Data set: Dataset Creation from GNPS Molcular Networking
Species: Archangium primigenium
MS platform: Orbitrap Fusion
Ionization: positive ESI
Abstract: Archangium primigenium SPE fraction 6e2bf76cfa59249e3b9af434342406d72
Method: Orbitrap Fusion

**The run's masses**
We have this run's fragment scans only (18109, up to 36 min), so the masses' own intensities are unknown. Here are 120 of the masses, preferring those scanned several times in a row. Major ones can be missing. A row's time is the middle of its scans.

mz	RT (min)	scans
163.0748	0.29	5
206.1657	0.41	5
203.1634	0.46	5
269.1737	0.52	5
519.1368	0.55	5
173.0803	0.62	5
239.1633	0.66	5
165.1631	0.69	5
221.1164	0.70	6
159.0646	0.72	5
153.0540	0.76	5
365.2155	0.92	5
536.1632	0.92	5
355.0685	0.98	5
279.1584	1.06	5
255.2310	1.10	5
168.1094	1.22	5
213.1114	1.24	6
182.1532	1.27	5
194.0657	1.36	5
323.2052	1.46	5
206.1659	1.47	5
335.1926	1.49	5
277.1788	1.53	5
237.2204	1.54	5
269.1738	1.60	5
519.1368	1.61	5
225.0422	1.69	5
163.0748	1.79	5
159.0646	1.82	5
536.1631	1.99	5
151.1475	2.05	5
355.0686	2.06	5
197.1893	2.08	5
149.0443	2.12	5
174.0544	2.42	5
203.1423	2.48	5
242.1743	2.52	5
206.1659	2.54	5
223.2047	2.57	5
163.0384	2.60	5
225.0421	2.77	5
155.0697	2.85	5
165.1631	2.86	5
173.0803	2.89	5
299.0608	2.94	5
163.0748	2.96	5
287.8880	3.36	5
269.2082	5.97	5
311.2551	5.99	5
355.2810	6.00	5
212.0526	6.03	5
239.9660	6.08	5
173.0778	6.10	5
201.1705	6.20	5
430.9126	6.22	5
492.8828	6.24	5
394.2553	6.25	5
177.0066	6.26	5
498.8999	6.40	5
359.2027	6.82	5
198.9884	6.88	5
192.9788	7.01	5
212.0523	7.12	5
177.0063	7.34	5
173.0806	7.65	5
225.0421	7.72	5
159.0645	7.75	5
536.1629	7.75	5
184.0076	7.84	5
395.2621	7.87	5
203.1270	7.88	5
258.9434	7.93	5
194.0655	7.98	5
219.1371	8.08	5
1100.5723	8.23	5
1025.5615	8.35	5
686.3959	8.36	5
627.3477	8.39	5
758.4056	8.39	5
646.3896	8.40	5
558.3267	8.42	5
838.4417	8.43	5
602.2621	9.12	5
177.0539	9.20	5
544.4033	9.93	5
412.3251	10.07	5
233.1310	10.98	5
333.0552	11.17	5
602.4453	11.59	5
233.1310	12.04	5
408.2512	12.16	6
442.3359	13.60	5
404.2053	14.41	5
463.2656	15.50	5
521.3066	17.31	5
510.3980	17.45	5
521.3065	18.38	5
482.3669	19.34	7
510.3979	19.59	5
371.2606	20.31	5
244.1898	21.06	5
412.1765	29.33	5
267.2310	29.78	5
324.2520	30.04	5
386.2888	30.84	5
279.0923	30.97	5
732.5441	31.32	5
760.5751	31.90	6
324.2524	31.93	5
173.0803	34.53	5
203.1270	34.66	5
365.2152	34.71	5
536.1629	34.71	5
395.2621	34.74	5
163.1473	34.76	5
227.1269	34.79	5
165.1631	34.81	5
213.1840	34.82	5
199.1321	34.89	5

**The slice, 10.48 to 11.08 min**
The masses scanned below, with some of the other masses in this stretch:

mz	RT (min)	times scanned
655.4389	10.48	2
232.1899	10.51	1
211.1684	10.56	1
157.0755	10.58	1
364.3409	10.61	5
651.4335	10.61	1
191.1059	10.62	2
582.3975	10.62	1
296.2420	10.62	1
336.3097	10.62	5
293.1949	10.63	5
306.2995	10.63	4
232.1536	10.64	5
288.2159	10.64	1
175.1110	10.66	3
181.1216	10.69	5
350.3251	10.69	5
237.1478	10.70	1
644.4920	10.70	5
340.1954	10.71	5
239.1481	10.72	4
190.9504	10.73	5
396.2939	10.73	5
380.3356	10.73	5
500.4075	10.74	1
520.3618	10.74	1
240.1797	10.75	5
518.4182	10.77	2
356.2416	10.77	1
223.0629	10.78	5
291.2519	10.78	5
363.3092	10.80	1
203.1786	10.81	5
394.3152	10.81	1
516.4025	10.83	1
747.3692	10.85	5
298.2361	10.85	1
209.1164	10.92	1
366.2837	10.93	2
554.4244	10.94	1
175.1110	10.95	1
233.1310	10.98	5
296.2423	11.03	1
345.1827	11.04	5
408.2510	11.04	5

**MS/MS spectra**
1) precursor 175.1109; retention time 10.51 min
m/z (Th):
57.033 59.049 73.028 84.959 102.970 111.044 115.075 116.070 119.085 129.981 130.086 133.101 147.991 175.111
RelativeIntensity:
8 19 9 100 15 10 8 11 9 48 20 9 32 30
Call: The ion is C12H15O+. This ion alone may not settle the call. Some main peaks are unassigned, so the spectrum may be mixed.

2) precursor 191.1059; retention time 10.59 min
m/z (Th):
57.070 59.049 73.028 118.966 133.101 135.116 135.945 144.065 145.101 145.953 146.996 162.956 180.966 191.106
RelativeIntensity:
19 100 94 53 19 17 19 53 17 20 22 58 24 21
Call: The ion is C12H15O2+.

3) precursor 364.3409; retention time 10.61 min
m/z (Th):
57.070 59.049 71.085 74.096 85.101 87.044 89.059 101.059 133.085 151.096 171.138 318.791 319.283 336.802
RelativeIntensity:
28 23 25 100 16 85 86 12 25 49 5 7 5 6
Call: Tentative composition C20H46NO4+. Estimated probability 0.83.
Annotated peaks:
  57.070 C4H9+
  59.049 C3H7O+
  71.085 C5H11+
  85.101 C6H13+
  87.044 C4H7O2+
  101.059 C5H9O2+
  151.096 C6H15O4+
  171.138 C10H19O2+
  319.283 C18H39O4+

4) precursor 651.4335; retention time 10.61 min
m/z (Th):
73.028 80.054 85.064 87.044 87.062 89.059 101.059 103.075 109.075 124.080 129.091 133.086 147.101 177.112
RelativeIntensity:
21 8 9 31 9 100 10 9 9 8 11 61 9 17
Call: Fragments with one fitting formula: 147.101 C7H15O3+, 129.091 C7H13O2+, 103.075 C5H11O2+, 101.059 C5H9O2+, 89.059 C4H9O2+, 87.044 C4H7O2+, 85.064 C5H9O+, 73.028 C3H5O2+.

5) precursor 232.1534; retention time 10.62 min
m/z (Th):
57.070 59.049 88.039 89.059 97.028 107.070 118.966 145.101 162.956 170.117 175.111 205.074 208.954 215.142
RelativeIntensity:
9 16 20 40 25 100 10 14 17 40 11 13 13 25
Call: The ion is C11H22NO4+. Estimated probability 0.95.
Annotated peaks:
  57.070 C4H9+
  59.049 C3H7O+
  89.059 C4H9O2+
  97.028 C5H5O2+
  107.070 C4H11O3+
  170.117 C9H16NO2+

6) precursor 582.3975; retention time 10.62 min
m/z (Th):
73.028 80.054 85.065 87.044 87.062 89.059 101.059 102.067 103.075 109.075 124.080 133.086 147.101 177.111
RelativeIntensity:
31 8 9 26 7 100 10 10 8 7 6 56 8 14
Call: Candidate ion formulas, none certain: C32H56NO8+ 0.59. Assuming C32H56NO8+: fragments: 147.101 C7H15O3+, 103.075 C5H11O2+, 101.059 C5H9O2+, 87.044 C4H7O2+, 85.065 C5H9O+, 73.028 C3H5O2+.

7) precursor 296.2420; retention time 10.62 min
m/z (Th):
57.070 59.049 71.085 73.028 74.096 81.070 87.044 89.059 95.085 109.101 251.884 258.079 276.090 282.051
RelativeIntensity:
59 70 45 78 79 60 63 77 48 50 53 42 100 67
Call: Tentative composition C14H34NO5+. The call may need more than this one scan. Estimated probability 0.71.
Annotated peaks:
  57.070 C4H9+
  59.049 C3H7O+
  71.085 C5H11+
  73.028 C3H5O2+
  81.070 C6H9+
  87.044 C4H7O2+
  89.059 C4H9O2+
  95.085 C7H11+
  109.101 C8H13+

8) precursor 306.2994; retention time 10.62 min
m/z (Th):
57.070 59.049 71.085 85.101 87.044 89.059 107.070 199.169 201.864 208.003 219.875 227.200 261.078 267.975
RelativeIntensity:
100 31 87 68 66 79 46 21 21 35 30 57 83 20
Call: Likely formula C17H36O3 ([M+NH4]+, ion C17H40NO3+). Estimated probability 0.96.
Annotated peaks:
  57.070 C4H9+
  59.049 C3H7O+
  71.085 C5H11+
  85.101 C6H13+
  87.044 C4H7O2+
  107.070 C4H11O3+

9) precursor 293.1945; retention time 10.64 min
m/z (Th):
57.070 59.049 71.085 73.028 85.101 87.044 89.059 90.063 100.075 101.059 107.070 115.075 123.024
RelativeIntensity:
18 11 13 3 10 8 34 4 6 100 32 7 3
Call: Likely formula C14H28O6 ([M+H]+, ion C14H29O6+). Estimated probability 0.96.
Annotated peaks:
  57.070 C4H9+
  59.049 C3H7O+
  71.085 C5H11+
  85.101 C6H13+
  87.044 C4H7O2+
  89.059 C4H9O2+
  101.059 C5H9O2+
  107.070 C4H11O3+
  115.075 C6H11O2+

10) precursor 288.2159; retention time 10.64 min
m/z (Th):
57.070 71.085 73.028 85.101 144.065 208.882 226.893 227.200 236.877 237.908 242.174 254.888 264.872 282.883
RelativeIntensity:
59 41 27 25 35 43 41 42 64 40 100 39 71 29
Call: Tentative composition C15H30NO4+. Estimated probability 0.75.
Annotated peaks:
  57.070 C4H9+
  71.085 C5H11+
  73.028 C3H5O2+
  85.101 C6H13+
  144.065 C6H10NO3+
  227.200 C14H27O2+
  242.174 C13H24NO3+

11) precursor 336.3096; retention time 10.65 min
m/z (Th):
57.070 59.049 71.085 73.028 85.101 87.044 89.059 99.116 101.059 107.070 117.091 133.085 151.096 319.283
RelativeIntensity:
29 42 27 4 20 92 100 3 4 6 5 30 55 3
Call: [M+NH4]+ of C18H38O4; a weak lead is Triethylene Glycol Monododecyl Ether, CCCCCCCCCCCCOCCOCCOCCO or something close to it. Estimated probability 0.50.
Annotated peaks:
  57.070 C4H9+
  59.049 C3H7O+
  71.085 C5H11+
  85.101 C6H13+
  87.044 C4H7O2+
  107.070 C4H11O3+
  117.091 C6H13O2+
  151.096 C6H15O4+

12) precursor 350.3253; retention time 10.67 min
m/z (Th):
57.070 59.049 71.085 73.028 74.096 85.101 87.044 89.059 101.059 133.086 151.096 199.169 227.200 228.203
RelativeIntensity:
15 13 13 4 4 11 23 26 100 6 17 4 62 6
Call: Likely formula C19H40O4 ([M+NH4]+, ion C19H44NO4+). Estimated probability 0.88.
Annotated peaks:
  57.070 C4H9+
  59.049 C3H7O+
  71.085 C5H11+
  73.028 C3H5O2+
  85.101 C6H13+
  87.044 C4H7O2+
  101.059 C5H9O2+
  151.096 C6H15O4+
Candidates for C19H40O4 [M+NH4]+, with the chance of each:
  0.45 2-[2-(2-tridecoxyethoxy)ethoxy]ethanol, CCCCCCCCCCCCCOCCOCCOCCO
  0.05 2-[2-[2-(11-methyldodecoxy)ethoxy]ethoxy]ethanol, CC(C)CCCCCCCCCCOCCOCCOCCO
  0.50 not listed

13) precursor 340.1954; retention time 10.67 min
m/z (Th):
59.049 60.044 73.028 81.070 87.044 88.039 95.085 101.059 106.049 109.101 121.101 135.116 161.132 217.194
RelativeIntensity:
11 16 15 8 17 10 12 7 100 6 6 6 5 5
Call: Candidate ion formulas, none certain: C14H30NO8+ 0.86. Assuming C14H30NO8+: fragment formulas: 161.132 C12H17+, 135.116 C10H15+, 121.101 C9H13+, 109.101 C8H13+, 101.059 C5H9O2+, 95.085 C7H11+, 87.044 C4H7O2+, 81.070 C6H9+, 73.028 C3H5O2+, 59.049 C3H7O+.

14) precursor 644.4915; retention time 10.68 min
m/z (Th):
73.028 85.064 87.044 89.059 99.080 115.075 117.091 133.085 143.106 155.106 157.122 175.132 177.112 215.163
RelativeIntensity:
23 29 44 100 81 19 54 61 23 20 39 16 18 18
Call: Likely formula C32H66O11 ([M+NH4]+, ion C32H70NO11+). Estimated probability 0.96.
Annotated peaks:
  73.028 C3H5O2+
  85.064 C5H9O+
  87.044 C4H7O2+
  89.059 C4H9O2+
  99.080 C6H11O+
  115.075 C6H11O2+
  117.091 C6H13O2+
  143.106 C8H15O2+
  155.106 C9H15O2+
  157.122 C9H17O2+
  175.132 C9H19O3+
  177.112 C8H17O4+
  215.163 C12H23O3+

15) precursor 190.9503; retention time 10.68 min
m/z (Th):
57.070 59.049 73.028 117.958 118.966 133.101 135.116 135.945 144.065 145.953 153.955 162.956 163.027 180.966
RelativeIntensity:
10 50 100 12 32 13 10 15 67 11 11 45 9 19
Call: Mass differences fit CO to 162.956.

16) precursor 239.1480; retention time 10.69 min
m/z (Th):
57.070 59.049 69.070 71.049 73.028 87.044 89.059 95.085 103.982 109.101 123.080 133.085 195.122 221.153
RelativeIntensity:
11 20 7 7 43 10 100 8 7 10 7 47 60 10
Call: [M+H]+ of C10H22O6; a weak lead is pentaethylene glycol, OCCOCCOCCOCCOCCO or something close to it. Estimated probability 0.56. Likely class: Organooxygen compounds.
Annotated peaks:
  57.070 C4H9+
  59.049 C3H7O+
  69.070 C5H9+
  71.049 C4H7O+
  73.028 C3H5O2+
  87.044 C4H7O2+
  89.059 C4H9O2+
  95.085 C7H11+
  109.101 C8H13+
  123.080 C8H11O+
  195.122 C8H19O5+
Candidates for C10H22O6 [M+H]+, with the chance of each:
  0.42 pentaethylene glycol, OCCOCCOCCOCCOCCO
  0.58 not listed

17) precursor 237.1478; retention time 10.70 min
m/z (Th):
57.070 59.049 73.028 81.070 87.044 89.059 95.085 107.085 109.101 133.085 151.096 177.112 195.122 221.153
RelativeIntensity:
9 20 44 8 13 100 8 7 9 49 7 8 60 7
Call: Likely formula C14H20O3 ([M+H]+, ion C14H21O3+). Estimated probability 0.90.
Annotated peaks:
  57.070 C4H9+
  59.049 C3H7O+
  73.028 C3H5O2+
  81.070 C6H9+
  87.044 C4H7O2+
  95.085 C7H11+
  107.085 C8H11+
  109.101 C8H13+

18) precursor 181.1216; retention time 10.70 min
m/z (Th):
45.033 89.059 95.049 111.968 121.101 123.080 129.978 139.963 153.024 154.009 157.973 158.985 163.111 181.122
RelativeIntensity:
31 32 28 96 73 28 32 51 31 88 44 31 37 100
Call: Likely formula C11H16O2 ([M+H]+, ion C11H17O2+).

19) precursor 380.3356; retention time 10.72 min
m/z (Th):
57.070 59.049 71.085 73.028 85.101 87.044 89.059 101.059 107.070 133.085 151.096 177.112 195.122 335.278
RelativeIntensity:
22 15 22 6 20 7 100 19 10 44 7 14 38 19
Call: Likely 3,6,9,12-Tetraoxatetracosan-1-ol, CCCCCCCCCCCCOCCOCCOCCOCCO or a close isomer (C20H42O5, [M+NH4]+). Estimated probability 0.77. Likely class: Organooxygen compounds.
Annotated peaks:
  57.070 C4H9+
  59.049 C3H7O+
  71.085 C5H11+
  73.028 C3H5O2+
  85.101 C6H13+
  87.044 C4H7O2+
  101.059 C5H9O2+
  107.070 C4H11O3+
  151.096 C6H15O4+
  195.122 C8H19O5+
  335.278 C18H39O5+

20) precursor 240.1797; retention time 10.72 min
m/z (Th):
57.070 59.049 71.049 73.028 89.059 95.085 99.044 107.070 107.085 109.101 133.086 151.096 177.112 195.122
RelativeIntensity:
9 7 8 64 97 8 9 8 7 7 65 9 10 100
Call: Likely formula C10H22O5 ([M+NH4]+, ion C10H26NO5+). Estimated probability 0.97.
Annotated peaks:
  57.070 C4H9+
  59.049 C3H7O+
  71.049 C4H7O+
  73.028 C3H5O2+
  89.059 C4H9O2+
  95.085 C7H11+
  99.044 C5H7O2+
  107.070 C4H11O3+
  107.085 C8H11+
  109.101 C8H13+
  151.096 C6H15O4+
  177.112 C8H17O4+
  195.122 C8H19O5+

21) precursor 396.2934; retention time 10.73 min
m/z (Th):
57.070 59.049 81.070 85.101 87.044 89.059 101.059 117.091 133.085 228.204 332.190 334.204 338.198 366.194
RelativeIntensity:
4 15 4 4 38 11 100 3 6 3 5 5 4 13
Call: Likely formula C19H38O7 ([M+NH4]+, ion C19H42NO7+). Estimated probability 0.83.
Annotated peaks:
  57.070 C4H9+
  59.049 C3H7O+
  87.044 C4H7O2+
  89.059 C4H9O2+
  101.059 C5H9O2+

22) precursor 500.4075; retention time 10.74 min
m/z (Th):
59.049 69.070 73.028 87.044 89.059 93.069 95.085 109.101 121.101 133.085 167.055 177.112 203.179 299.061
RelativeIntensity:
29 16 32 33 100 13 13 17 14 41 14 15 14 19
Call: Likely formula C32H50O3 ([M+NH4]+, ion C32H54NO3+). Estimated probability 0.85.
Annotated peaks:
  59.049 C3H7O+
  69.070 C5H9+
  73.028 C3H5O2+
  87.044 C4H7O2+
  93.069 C7H9+
  95.085 C7H11+
  109.101 C8H13+
  121.101 C9H13+
  203.179 C15H23+

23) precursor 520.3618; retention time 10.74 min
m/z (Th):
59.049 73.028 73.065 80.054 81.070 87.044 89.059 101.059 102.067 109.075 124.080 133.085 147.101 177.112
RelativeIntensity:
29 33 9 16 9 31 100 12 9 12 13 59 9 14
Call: Tentative composition C30H50NO6+. Estimated probability 0.54.
Annotated peaks:
  59.049 C3H7O+
  73.028 C3H5O2+
  73.065 C4H9O+
  81.070 C6H9+
  87.044 C4H7O2+
  101.059 C5H9O2+
  147.101 C7H15O3+

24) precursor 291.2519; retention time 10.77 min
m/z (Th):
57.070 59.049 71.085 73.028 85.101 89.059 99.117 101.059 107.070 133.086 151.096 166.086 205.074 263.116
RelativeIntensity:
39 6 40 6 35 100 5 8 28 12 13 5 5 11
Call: [M+H]+ of C16H34O4; a weak lead is 2-[2-(2-decoxyethoxy)ethoxy]ethanol, CCCCCCCCCCOCCOCCOCCO or something close to it. Estimated probability 0.55. Likely class: Organooxygen compounds.
Annotated peaks:
  57.070 C4H9+
  59.049 C3H7O+
  71.085 C5H11+
  73.028 C3H5O2+
  85.101 C6H13+
  99.117 C7H15+
  101.059 C5H9O2+
  107.070 C4H11O3+
  151.096 C6H15O4+

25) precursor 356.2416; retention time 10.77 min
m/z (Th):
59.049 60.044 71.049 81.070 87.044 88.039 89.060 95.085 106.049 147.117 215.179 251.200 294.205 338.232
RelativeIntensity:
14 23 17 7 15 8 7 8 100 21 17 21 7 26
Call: Likely formula C19H33NO5 ([M+H]+, ion C19H34NO5+). Estimated probability 0.96.
Annotated peaks:
  59.049 C3H7O+
  60.044 C2H6NO+
  71.049 C4H7O+
  81.070 C6H9+
  87.044 C4H7O2+
  88.039 C3H6NO2+
  95.085 C7H11+
  106.049 C3H8NO3+
  147.117 C11H15+
  215.179 C16H23+
  251.200 C16H27O2+
  294.205 C17H28NO3+
  338.232 C19H32NO4+

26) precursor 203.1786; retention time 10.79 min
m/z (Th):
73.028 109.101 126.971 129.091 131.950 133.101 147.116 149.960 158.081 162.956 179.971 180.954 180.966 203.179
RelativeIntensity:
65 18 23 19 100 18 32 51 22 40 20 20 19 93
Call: The ion is C15H23+. Some main peaks are unassigned, so the spectrum may be mixed.

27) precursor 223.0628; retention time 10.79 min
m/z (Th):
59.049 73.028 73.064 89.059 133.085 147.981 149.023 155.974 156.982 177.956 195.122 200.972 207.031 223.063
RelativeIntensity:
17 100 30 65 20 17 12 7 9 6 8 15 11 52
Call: Fragments with one fitting formula: 89.059 C4H9O2+, 73.064 C4H9O+, 73.028 C3H5O2+, 59.049 C3H7O+.

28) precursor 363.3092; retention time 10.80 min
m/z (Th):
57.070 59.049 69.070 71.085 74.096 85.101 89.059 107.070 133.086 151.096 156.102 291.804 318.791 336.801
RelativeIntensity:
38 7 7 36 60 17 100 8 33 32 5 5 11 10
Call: [M+H]+ of C20H42O5; a weak lead is 2-[2-[2-[2-(5-methylundecoxy)ethoxy]ethoxy]ethoxy]ethanol, CCCCCCC(C)CCCCOCCOCCOCCOCCO or something close to it. Estimated probability 0.52.
Annotated peaks:
  57.070 C4H9+
  59.049 C3H7O+
  69.070 C5H9+
  71.085 C5H11+
  85.101 C6H13+
  107.070 C4H11O3+
  151.096 C6H15O4+

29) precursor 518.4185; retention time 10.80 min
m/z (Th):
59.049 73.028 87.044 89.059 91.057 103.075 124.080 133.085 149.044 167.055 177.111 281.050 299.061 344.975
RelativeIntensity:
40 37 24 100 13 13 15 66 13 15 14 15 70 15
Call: Fragments with one fitting formula: 149.044 C5H9O5+, 103.075 C5H11O2+, 89.059 C4H9O2+, 87.044 C4H7O2+, 73.028 C3H5O2+, 59.049 C3H7O+.

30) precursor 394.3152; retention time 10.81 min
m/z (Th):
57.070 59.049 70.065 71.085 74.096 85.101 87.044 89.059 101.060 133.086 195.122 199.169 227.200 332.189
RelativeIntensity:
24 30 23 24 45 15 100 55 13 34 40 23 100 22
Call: Tentative composition C20H44NO6+. Estimated probability 0.84.
Annotated peaks:
  57.070 C4H9+
  59.049 C3H7O+
  71.085 C5H11+
  85.101 C6H13+
  87.044 C4H7O2+
  89.059 C4H9O2+
  101.060 C5H9O2+
  195.122 C8H19O5+
  199.169 C12H23O2+

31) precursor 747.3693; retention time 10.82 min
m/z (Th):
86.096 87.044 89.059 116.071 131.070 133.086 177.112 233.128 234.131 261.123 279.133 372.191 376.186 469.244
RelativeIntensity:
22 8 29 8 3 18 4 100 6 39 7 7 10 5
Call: Likely formula C39H50N6O9 ([M+H]+, ion C39H51N6O9+). Estimated probability 0.84.
Annotated peaks:
  86.096 C5H12N+
  87.044 C4H7O2+
  116.071 C5H10NO2+
  233.128 C13H17N2O2+
  261.123 C14H17N2O3+
  372.191 C20H26N3O4+
  376.186 C19H26N3O5+
  469.244 C25H33N4O5+

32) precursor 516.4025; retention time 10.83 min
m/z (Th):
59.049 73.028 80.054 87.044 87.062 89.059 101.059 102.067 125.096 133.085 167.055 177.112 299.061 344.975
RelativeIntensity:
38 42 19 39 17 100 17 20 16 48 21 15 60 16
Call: Fragments with one fitting formula: 125.096 C8H13O+, 101.059 C5H9O2+, 89.059 C4H9O2+, 87.044 C4H7O2+, 73.028 C3H5O2+, 59.049 C3H7O+.

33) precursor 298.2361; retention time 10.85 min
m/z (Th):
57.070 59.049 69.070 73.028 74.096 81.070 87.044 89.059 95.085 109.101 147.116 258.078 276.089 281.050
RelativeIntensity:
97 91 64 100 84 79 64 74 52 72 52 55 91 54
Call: The ion is C17H32NO3+. Estimated probability 0.97.
Annotated peaks:
  57.070 C4H9+
  59.049 C3H7O+
  69.070 C5H9+
  73.028 C3H5O2+
  81.070 C6H9+
  87.044 C4H7O2+
  95.085 C7H11+
  109.101 C8H13+
  147.116 C11H15+

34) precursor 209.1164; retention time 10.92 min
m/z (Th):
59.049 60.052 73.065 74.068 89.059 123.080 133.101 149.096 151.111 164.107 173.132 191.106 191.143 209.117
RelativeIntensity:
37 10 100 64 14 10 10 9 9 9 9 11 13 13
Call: Likely formula C12H16O3 ([M+H]+, ion C12H17O3+). Estimated probability 0.86.
Annotated peaks:
  59.049 C3H7O+
  73.065 C4H9O+
  123.080 C8H11O+
  149.096 C10H13O+
  151.111 C10H15O+
  191.106 C12H15O2+
  209.117 precursor

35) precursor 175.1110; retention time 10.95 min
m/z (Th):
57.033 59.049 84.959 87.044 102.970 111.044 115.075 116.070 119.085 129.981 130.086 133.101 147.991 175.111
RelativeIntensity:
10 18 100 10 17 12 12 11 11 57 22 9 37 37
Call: The ion is C12H15O+. This ion alone may not settle the call. Some main peaks are unassigned, so the spectrum may be mixed.

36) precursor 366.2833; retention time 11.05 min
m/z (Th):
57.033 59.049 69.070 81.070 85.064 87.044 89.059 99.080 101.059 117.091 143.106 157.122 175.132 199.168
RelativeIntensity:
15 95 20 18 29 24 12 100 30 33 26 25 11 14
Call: Likely formula C18H36O6 ([M+NH4]+, ion C18H40NO6+). Estimated probability 0.96.
Annotated peaks:
  57.033 C3H5O+
  59.049 C3H7O+
  69.070 C5H9+
  81.070 C6H9+
  85.064 C5H9O+
  87.044 C4H7O2+
  89.059 C4H9O2+
  99.080 C6H11O+
  101.059 C5H9O2+
  117.091 C6H13O2+
  143.106 C8H15O2+
  157.122 C9H17O2+
  175.132 C9H19O3+
  199.168 C12H23O2+

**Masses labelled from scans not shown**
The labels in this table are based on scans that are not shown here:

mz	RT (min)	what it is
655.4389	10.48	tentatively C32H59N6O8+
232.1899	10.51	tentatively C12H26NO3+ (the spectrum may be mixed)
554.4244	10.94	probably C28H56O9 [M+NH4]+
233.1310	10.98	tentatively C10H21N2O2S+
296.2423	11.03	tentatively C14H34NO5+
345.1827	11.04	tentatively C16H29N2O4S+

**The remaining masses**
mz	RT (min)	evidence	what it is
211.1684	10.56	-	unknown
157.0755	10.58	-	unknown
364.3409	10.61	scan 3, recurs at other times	tentatively C20H46NO4+ (perhaps background, or a peak's tail)
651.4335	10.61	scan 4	unknown
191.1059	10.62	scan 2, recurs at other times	probably C12H15O2+ (perhaps background, or a peak's tail)
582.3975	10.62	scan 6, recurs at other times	unknown (perhaps background, or a peak's tail)
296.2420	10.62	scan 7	tentatively C14H34NO5+
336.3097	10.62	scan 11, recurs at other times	tentatively Triethylene Glycol Monododecyl Ether or an isomer, C18H38O4 [M+NH4]+, usually a lab contaminant (perhaps background, or a peak's tail)
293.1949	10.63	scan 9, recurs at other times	probably C14H28O6 [M+H]+ (perhaps background, or a peak's tail)
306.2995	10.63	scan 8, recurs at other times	probably C17H36O3 [M+NH4]+ (perhaps background, or a peak's tail)
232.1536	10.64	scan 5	C11H22NO4+
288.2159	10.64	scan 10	tentatively C15H30NO4+
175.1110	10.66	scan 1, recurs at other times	probably C12H15O+ (the spectrum may be mixed) (perhaps background, or a peak's tail)
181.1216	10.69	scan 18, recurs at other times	probably C11H16O2 [M+H]+ (perhaps background, or a peak's tail)
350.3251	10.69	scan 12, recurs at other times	probably C19H40O4 [M+NH4]+ (perhaps background, or a peak's tail)
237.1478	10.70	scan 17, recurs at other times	probably C14H20O3 [M+H]+ (perhaps background, or a peak's tail)
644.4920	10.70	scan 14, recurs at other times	probably C32H66O11 [M+NH4]+ (perhaps background, or a peak's tail)
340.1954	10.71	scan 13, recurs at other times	unknown (perhaps background, or a peak's tail)
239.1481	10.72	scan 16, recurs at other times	tentatively pentaethylene glycol or an isomer, C10H22O6 [M+H]+, usually a lab contaminant (perhaps background, or a peak's tail)
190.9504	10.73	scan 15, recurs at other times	unknown (perhaps background, or a peak's tail)
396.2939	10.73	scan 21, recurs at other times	probably C19H38O7 [M+NH4]+ (perhaps background, or a peak's tail)
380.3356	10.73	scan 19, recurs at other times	likely 3,6,9,12-Tetraoxatetracosan-1-ol or an isomer, C20H42O5 [M+NH4]+, usually a lab contaminant (perhaps background, or a peak's tail)
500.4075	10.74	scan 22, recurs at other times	probably C32H50O3 [M+NH4]+ (perhaps background, or a peak's tail)
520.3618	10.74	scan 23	tentatively C30H50NO6+
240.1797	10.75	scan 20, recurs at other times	probably C10H22O5 [M+NH4]+ (perhaps background, or a peak's tail)
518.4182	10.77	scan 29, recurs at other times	unknown (perhaps background, or a peak's tail)
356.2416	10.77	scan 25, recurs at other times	probably C19H33NO5 [M+H]+ (perhaps background, or a peak's tail)
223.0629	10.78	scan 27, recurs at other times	unknown (perhaps background, or a peak's tail)
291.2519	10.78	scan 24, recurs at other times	tentatively 2-[2-(2-decoxyethoxy)ethoxy]ethanol or an isomer, C16H34O4 [M+H]+, usually a lab contaminant (perhaps background, or a peak's tail)
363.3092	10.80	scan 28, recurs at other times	tentatively 2-[2-[2-[2-(5-methylundecoxy)ethoxy]ethoxy]ethoxy]ethanol or an isomer, C20H42O5 [M+H]+, usually a lab contaminant (perhaps background, or a peak's tail)
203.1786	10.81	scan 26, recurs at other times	probably C15H23+ (the spectrum may be mixed) (perhaps background, or a peak's tail)
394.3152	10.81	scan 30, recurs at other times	tentatively C20H44NO6+ (perhaps background, or a peak's tail)
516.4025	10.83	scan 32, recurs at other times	unknown (perhaps background, or a peak's tail)
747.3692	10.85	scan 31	probably C39H50N6O9 [M+H]+
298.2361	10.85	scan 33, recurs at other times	C17H32NO3+ (perhaps background, or a peak's tail)
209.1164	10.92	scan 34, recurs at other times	probably C12H16O3 [M+H]+ (perhaps background, or a peak's tail)
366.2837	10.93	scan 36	probably C18H36O6 [M+NH4]+
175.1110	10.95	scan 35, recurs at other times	probably C12H15O+ (the spectrum may be mixed) (perhaps background, or a peak's tail)
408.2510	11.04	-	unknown